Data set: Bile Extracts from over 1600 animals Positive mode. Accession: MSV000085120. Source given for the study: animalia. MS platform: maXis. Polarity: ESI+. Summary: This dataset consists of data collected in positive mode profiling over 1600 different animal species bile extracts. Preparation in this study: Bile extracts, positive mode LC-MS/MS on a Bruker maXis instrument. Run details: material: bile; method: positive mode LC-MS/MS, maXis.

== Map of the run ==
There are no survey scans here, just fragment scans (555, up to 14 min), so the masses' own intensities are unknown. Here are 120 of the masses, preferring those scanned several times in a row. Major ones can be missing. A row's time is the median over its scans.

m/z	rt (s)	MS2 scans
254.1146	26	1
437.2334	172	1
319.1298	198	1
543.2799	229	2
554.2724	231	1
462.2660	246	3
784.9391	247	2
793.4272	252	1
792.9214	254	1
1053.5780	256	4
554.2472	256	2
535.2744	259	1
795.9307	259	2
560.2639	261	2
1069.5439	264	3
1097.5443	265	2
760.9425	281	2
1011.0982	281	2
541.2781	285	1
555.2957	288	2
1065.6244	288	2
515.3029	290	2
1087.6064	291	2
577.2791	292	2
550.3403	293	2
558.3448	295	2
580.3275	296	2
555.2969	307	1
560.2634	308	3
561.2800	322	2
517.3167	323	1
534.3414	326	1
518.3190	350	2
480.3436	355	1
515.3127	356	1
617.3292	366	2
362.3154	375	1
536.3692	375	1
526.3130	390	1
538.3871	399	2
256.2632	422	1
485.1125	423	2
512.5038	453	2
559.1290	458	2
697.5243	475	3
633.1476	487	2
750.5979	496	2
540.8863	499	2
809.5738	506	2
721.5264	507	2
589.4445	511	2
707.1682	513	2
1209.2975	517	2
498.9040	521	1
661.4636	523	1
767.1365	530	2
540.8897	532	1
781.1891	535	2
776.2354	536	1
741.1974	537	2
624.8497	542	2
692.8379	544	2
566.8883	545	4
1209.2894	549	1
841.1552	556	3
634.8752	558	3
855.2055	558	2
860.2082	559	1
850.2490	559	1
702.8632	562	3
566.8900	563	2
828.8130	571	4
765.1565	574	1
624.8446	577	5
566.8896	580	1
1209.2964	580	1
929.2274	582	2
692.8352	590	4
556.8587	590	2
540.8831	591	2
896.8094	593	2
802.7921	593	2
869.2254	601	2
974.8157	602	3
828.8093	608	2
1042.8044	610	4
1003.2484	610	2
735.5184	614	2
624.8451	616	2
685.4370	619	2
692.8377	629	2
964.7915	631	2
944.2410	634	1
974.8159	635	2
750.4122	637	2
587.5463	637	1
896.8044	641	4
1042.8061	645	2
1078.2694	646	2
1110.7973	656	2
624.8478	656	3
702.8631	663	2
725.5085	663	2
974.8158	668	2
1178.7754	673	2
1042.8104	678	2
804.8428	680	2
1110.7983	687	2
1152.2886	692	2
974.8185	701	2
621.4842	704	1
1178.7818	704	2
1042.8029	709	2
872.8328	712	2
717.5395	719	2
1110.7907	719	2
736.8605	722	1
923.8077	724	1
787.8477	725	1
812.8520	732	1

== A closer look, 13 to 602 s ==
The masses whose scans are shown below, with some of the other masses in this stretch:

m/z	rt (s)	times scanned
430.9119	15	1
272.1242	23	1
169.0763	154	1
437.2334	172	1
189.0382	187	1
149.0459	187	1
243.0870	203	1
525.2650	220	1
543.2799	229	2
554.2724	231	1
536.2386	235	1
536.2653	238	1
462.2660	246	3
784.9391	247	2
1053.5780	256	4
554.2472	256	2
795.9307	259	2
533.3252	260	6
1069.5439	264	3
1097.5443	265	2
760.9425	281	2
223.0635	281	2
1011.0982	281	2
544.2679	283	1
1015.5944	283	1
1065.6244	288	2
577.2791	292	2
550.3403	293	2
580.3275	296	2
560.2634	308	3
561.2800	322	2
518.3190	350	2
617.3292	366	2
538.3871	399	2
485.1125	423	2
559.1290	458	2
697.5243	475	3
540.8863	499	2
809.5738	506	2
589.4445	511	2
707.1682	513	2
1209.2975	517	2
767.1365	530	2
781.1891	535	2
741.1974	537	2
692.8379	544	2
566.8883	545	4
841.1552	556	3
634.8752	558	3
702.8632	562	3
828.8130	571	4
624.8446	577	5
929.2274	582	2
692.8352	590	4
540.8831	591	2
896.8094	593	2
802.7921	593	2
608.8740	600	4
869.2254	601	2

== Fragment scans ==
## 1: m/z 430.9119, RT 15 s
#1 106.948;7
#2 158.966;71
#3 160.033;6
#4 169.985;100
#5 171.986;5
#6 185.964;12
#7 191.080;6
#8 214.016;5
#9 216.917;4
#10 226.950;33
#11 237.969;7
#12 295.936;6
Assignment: Reads as salt cluster ion. A better scan would help confirm this. (p = 0.78)

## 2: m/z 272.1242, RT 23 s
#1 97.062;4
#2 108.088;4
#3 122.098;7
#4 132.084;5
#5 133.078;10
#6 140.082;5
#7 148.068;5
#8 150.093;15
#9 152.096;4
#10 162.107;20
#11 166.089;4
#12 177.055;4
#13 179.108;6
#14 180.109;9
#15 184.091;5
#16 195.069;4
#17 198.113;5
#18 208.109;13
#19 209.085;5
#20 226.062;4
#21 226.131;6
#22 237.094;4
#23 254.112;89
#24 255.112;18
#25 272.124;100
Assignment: Precursor loses H2O to 254.112, CH2O2 + H2O to 208.109. Candidate ion formulas, none certain: C11H18N3O5+, score 0.18. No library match.

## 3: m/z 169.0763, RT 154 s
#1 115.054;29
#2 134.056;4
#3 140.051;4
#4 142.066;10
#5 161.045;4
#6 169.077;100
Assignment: Tentatively Norharman, c1ccc2c(c1)[nH]c1cnccc12 (C11H8N2, [M+H]+). (p = 0.52).
Peak assignments: 169.077 C11H9N2+ (precursor); 142.066 C10H8N+; 115.054 C9H7+
Ranked candidates for C11H8N2 [M+H]+: Norharman, c1ccc2c(c1)[nH]c1cnccc12, p=0.52; 5-Carboline, c1ccc2c(c1)[nH]c1ccncc12, p=0.04; other, p=0.44

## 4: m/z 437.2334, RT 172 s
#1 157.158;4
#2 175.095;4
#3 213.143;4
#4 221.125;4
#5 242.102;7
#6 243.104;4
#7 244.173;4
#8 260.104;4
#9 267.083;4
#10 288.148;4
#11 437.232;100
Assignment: Best ion formula, uncertain: C18H38NaO10+. Another ion of the same compound would help confirm this.

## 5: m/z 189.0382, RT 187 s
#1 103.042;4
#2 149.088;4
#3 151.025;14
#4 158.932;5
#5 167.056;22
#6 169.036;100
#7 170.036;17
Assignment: Best ion formula, uncertain: C5H10NaO6+. Another ion of the same compound would help confirm this. Some main peaks are unassigned, so the spectrum may be mixed.

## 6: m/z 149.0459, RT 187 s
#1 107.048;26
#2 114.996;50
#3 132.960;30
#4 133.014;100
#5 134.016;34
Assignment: Best ion formula, uncertain: C6H13S2+. A better scan would help confirm this. Some main peaks are unassigned, so the spectrum may be mixed.

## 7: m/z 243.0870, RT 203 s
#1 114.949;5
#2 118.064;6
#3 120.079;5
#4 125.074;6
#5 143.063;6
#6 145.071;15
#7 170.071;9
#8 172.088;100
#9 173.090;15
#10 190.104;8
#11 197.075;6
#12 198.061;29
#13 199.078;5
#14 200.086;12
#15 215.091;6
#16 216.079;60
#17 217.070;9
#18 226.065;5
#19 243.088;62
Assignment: The ion is C12H11N4O2+. A better scan would help confirm this.

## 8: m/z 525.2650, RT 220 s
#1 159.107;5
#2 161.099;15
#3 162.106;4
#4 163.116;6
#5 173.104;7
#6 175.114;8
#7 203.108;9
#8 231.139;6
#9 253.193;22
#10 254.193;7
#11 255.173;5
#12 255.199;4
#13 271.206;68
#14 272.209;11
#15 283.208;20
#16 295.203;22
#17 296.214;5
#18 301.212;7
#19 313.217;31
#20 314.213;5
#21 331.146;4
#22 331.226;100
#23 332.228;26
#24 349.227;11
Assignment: Best ion formula, uncertain: C27H41O10+. (p = 0.52).
Peak assignments: 331.226 C21H31O3+; 313.217 C21H29O2+; 295.203 C21H27O+; 271.206 C19H27O+; 255.173 C18H23O+; 253.193 C19H25+; 231.139 C15H19O2+; 203.108 C13H15O2+

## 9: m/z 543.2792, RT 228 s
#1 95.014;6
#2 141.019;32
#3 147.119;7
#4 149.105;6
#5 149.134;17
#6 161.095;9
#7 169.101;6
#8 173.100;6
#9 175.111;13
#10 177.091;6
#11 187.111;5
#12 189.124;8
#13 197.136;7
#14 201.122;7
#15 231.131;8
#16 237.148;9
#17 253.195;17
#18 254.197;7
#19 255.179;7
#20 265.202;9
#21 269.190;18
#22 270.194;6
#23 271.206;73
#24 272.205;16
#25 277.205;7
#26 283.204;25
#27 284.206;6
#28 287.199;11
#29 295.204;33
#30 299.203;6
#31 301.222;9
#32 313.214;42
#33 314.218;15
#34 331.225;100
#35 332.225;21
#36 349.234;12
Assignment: Likely formula C27H42O11 ([M+H]+, ion C27H43O11+). (p = 0.90).
Peak assignments: 331.225 C21H31O3+; 313.214 C21H29O2+; 295.204 C21H27O+; 287.199 C19H27O2+; 283.204 C20H27O+; 271.206 C19H27O+; 269.190 C19H25O+; 265.202 C13H29O5+; 253.195 C19H25+; 237.148 C14H21O3+; 187.111 C13H15O+; 177.091 C11H13O2+; 175.111 C12H15O+; 169.101 C13H13+; 161.095 C11H13O+; 141.019 C6H5O4+
Ranked candidates for C27H42O11 [M+H]+: CC12CCC(OC3OC(C(=O)O)C(O)C(O)C3O)CC1CCC1C2C(=O)CC2(C)C1CCC2(O)C(O)CO, p=0.23; Cortolone-3-glucuronide, CC12CC(OC3OC(C(=O)O)C(O)C(O)C3O)CCC1CCC1C2C(=O)CC2(C)C1CCC2(O)C(O)CO, p=0.13; CC12CCC(O)CC1CCC1C2C(O)CC2(C)C1CCC2(O)C(=O)COC1OC(C(=O)O)C(O)C(O)C1O, p=0.05; other, p=0.59

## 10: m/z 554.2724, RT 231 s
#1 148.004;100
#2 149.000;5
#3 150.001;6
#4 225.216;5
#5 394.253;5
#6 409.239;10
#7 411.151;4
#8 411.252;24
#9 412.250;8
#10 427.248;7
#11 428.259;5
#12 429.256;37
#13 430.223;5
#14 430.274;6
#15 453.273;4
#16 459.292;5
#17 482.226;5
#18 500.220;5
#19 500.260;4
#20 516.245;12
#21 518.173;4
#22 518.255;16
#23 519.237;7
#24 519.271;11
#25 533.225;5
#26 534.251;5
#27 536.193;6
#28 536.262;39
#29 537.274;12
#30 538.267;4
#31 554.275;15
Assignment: Best ion formula, uncertain: C26H45NNaO8S+. (p = 0.80).
Peak assignments: 554.275 C26H45NNaO8S+ (precursor); 536.262 C26H43NNaO7S+; 148.004 C2H7NNaO3S+

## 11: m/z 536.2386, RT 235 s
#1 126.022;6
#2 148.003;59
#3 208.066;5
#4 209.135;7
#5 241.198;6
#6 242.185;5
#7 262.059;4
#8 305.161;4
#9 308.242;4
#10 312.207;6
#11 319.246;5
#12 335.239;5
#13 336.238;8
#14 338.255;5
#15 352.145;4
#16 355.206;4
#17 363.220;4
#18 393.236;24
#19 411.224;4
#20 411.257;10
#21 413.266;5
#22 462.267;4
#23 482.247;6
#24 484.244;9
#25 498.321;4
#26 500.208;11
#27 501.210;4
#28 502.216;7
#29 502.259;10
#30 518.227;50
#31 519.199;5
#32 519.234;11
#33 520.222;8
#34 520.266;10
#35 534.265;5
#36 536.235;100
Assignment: Precursor loses H2O to 518.227. Candidate ion formulas, none certain: C27H33F3N3O5+, score 0.16. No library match.

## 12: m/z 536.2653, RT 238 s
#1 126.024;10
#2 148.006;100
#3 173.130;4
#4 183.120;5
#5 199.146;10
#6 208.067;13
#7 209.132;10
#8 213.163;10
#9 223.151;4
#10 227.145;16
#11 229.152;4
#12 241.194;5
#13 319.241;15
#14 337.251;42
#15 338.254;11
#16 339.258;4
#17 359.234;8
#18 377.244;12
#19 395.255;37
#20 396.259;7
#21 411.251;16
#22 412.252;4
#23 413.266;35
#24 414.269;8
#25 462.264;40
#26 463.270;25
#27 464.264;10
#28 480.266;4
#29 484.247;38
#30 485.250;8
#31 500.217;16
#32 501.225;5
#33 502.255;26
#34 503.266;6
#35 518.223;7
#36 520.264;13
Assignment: [M+Na]+ of C26H43NO7S; a weak lead is CC(CCC(=O)NCCS(=O)(=O)O)C1CCC2C3C(O)CC4CC(O)CCC4(C)C3CC(=O)C12C or something close to it. (p = 0.58).
Peak assignments: 462.264 C24H41NNaO4S+; 223.151 C14H23S+; 213.163 C16H21+; 183.120 C11H19S+; 148.006 C4H6NO3S+

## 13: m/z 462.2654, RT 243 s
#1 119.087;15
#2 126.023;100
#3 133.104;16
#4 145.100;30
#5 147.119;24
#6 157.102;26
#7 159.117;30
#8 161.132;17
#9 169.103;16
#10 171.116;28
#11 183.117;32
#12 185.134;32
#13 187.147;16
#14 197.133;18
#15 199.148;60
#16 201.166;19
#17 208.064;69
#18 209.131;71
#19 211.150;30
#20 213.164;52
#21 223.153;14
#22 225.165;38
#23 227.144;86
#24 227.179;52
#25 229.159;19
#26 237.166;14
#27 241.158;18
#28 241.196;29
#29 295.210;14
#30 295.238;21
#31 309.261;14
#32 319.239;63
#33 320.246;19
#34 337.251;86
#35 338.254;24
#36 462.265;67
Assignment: Best ion formula, uncertain: C26H40NO4S+. (p = 0.64).
Peak assignments: 462.265 C26H40NO4S+ (precursor); 337.251 C24H33O+; 319.239 C24H31+; 309.261 C20H37S+; 295.210 C18H31OS+; 241.196 C18H25+; 241.158 C17H21O+; 237.166 C15H25S+; 229.159 C16H21O+; 227.179 C17H23+; 227.144 C16H19O+; 225.165 C17H21+; 213.164 C16H21+; 211.150 C13H23S+; 209.131 C16H17+; 208.064 C7H14NO4S+; 201.166 C12H25S+; 199.148 C15H19+; 197.133 C15H17+; 187.147 C14H19+; 185.134 C11H21S+; 183.117 C14H15+; 171.116 C13H15+; 169.103 C10H17S+; 161.132 C12H17+; 159.117 C12H15+; 147.119 C8H19S+; 145.100 C11H13+; 133.104 C7H17S+; 126.023 C2H8NO3S+

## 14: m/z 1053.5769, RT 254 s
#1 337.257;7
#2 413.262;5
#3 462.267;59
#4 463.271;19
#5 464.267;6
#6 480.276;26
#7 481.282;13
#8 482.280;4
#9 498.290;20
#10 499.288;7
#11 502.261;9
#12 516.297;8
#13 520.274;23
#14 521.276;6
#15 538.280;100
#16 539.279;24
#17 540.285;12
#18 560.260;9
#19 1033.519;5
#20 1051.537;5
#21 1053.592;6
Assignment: The ion is C52H90N2NaO14S2+. Some main peaks are unassigned, so the spectrum may be mixed.

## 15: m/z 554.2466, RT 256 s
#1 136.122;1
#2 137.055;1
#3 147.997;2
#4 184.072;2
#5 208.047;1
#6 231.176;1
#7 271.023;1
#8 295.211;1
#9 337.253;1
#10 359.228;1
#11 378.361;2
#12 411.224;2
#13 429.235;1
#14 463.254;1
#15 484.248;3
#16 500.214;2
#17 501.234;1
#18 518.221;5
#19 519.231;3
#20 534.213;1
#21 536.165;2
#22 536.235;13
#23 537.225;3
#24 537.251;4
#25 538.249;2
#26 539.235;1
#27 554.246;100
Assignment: Best ion formula, uncertain: C29H36N3O8+. A better scan would help confirm this. (p = 0.75).
Peak assignments: 554.246 C29H36N3O8+ (precursor); 537.225 C29H33N2O8+; 536.235 C29H34N3O7+; 429.235 C24H33N2O5+; 337.253 C24H33O+; 184.072 C7H10N3O3+; 137.055 C3H9N2O4+

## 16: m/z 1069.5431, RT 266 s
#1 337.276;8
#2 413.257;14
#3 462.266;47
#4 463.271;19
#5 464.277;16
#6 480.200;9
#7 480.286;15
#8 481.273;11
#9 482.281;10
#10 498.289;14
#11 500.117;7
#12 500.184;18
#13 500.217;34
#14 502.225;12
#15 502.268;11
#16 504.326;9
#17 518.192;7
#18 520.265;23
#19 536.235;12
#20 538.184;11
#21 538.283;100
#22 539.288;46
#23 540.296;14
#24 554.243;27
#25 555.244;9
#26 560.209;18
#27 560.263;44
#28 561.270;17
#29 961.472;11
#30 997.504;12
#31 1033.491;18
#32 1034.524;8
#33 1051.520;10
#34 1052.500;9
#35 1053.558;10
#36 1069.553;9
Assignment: Best ion formula, uncertain: C52H90KN2O14S2+. Another ion of the same compound would help confirm this. Some main peaks are unassigned, so the spectrum may be mixed.

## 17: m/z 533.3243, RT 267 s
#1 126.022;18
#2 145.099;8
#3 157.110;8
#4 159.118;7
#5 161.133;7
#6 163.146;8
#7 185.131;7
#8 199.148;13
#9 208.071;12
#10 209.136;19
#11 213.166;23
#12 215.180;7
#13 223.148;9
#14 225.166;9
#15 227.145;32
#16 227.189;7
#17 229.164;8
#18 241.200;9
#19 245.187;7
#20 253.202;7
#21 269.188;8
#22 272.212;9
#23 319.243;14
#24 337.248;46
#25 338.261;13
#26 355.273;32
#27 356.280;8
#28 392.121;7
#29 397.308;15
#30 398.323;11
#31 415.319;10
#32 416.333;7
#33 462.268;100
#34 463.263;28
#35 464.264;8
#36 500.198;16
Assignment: [M+NH4]+ of C26H45NO7S: Taurocholic acid, CC(CCC(=O)NCCS(=O)(=O)O)C1CCC2C3C(O)CC4CC(O)CCC4(C)C3CC(O)C12C, or an isomer much like it. (p = 0.96).
Peak assignments: 463.263 C25H39N2O4S+; 462.268 C26H40NO4S+; 416.333 C23H46NO5+; 415.319 C22H43N2O5+; 398.323 C23H44NO4+; 397.308 C22H41N2O4+; 356.280 C20H38NO4+; 355.273 C23H35N2O+; 337.248 C19H33N2O3+; 269.188 C19H25O+; 245.187 C12H25N2O3+; 225.166 C14H25S+; 215.180 C16H23+; 213.166 C13H25S+; 209.136 C13H21S+; 199.148 C15H19+; 185.131 C14H17+; 161.133 C12H17+; 126.022 C2H8NO3S+
Ranked candidates for C26H45NO7S [M+NH4]+: Taurocholic acid, CC(CCC(=O)NCCS(=O)(=O)O)C1CCC2C3C(O)CC4CC(O)CCC4(C)C3CC(O)C12C, p=0.48; CC(CCC(=O)NCCS(=O)(=O)O)C1CCC2(O)C3C(O)CC4CC(O)CCC4(C)C3CCC12C, p=0.09; CC(CCC(=O)NCCS(=O)(=O)O)C1CCC2C3(O)CCC4CC(O)CCC4(C)C3CC(O)C12C, p=0.08; CC1CC(O)CC2CC(O)C3C(CC(O)C4(C)C(C(C)CCC(=O)NCCS(=O)(=O)O)CCC34)C12, p=0.08; CC(CCC(=O)NCCS(=O)(=O)O)C1CCC2C3CC(O)C4CC(O)CCC4(C)C3CC(O)C12C, p=0.05; other, p=0.22

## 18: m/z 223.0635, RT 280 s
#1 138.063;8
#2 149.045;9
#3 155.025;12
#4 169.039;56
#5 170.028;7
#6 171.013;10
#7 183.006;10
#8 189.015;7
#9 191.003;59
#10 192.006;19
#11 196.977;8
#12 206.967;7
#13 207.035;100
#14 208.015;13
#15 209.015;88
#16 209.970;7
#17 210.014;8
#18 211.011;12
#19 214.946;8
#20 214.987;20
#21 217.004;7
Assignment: Reads as metal adduct ion. (p = 0.67)

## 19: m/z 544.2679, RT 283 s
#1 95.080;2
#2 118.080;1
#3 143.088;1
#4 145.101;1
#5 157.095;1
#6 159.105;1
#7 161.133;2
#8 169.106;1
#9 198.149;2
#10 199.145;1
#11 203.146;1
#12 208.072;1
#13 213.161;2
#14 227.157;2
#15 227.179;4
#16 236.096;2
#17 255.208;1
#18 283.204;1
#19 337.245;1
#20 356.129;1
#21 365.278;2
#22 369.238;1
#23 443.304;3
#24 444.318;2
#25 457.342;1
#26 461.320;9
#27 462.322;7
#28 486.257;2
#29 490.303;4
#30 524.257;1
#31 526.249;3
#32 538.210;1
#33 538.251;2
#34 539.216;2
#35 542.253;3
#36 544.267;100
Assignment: By mass alone: 161.133 C12H17+, 145.101 C11H13+. No confident formula. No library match.

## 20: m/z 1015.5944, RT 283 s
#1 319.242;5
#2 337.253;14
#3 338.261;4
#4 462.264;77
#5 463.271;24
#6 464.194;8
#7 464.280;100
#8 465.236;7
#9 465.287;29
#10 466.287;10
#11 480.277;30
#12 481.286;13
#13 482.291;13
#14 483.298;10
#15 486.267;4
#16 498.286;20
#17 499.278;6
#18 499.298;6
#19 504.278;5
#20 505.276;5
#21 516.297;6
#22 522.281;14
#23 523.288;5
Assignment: Likely formula C27H44O8 ([2M+Na]+, ion C54H88NaO16+). Another ion of the same compound would help confirm this. (p = 0.73).
Peak assignments: 465.287 C26H41O7+; 463.271 C26H39O7+; 337.253 C24H33O+; 319.242 C24H31+

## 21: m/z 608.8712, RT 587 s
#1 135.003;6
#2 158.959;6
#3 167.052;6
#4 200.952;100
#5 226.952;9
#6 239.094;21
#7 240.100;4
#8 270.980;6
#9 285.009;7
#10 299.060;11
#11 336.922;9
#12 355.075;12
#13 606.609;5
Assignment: Reads as inorganic or metal-containing ion. A better scan would help confirm this. (p = 0.76)

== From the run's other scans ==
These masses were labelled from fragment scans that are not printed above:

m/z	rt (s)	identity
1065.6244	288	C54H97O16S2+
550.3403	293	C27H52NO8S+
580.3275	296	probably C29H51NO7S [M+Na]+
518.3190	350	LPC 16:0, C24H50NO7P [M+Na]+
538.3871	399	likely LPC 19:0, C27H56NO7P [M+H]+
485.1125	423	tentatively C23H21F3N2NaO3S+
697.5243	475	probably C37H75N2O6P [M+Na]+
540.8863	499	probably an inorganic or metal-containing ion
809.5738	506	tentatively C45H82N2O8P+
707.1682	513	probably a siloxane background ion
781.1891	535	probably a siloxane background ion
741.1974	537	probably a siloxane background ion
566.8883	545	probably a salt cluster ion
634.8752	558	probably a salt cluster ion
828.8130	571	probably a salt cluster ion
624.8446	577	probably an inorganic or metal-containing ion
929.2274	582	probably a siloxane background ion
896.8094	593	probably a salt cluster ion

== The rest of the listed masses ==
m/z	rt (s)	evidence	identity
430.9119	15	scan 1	probably a salt cluster ion
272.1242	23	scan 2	no label
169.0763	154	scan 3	tentatively Norharman, C11H8N2 [M+H]+
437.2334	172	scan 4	tentatively C18H38NaO10+
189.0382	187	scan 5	tentatively C5H10NaO6+ (the spectrum may be mixed)
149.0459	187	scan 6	tentatively C6H13S2+ (the spectrum may be mixed)
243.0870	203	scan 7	probably C12H11N4O2+
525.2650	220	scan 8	tentatively C27H41O10+
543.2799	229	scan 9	probably C27H42O11 [M+H]+
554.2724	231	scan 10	tentatively C26H45NNaO8S+
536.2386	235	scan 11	no label
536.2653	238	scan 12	tentatively CC(CCC(=O)NCCS(=O)(=O)O)C1CCC2C3C(O)CC4CC(O)CCC4(C)C3CC(=O)C12C or an isomer, C26H43NO7S [M+Na]+
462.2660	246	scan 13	tentatively C26H40NO4S+
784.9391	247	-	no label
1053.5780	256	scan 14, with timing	probably [2M+Na]+ of the molecule that gives 533.3252 (Taurocholic acid or an isomer)
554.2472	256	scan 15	tentatively C29H36N3O8+
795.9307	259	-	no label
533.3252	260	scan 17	Taurocholic acid or an isomer, C26H45NO7S [M+NH4]+
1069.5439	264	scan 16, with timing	probably [2M+K]+ of the molecule that gives 533.3252 (Taurocholic acid or an isomer)
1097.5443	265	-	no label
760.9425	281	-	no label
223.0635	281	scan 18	probably a metal adduct ion
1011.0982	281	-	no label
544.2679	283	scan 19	no label
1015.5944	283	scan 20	probably C27H44O8 [2M+Na]+
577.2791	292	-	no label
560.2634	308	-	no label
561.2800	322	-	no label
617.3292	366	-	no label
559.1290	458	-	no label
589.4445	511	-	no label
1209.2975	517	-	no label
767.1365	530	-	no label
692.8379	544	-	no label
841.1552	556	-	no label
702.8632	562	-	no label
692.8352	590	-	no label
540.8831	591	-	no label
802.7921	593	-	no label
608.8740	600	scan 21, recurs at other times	probably an inorganic or metal-containing ion (perhaps background, or a peak's tail)
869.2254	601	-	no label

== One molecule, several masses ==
- At 260 s, 3 masses probably come from one molecule, Taurocholic acid or an isomer (C26H45NO7S): 533.3252 [M+NH4]+, 1053.5780 [2M+Na]+ and 1069.5439 [2M+K]+.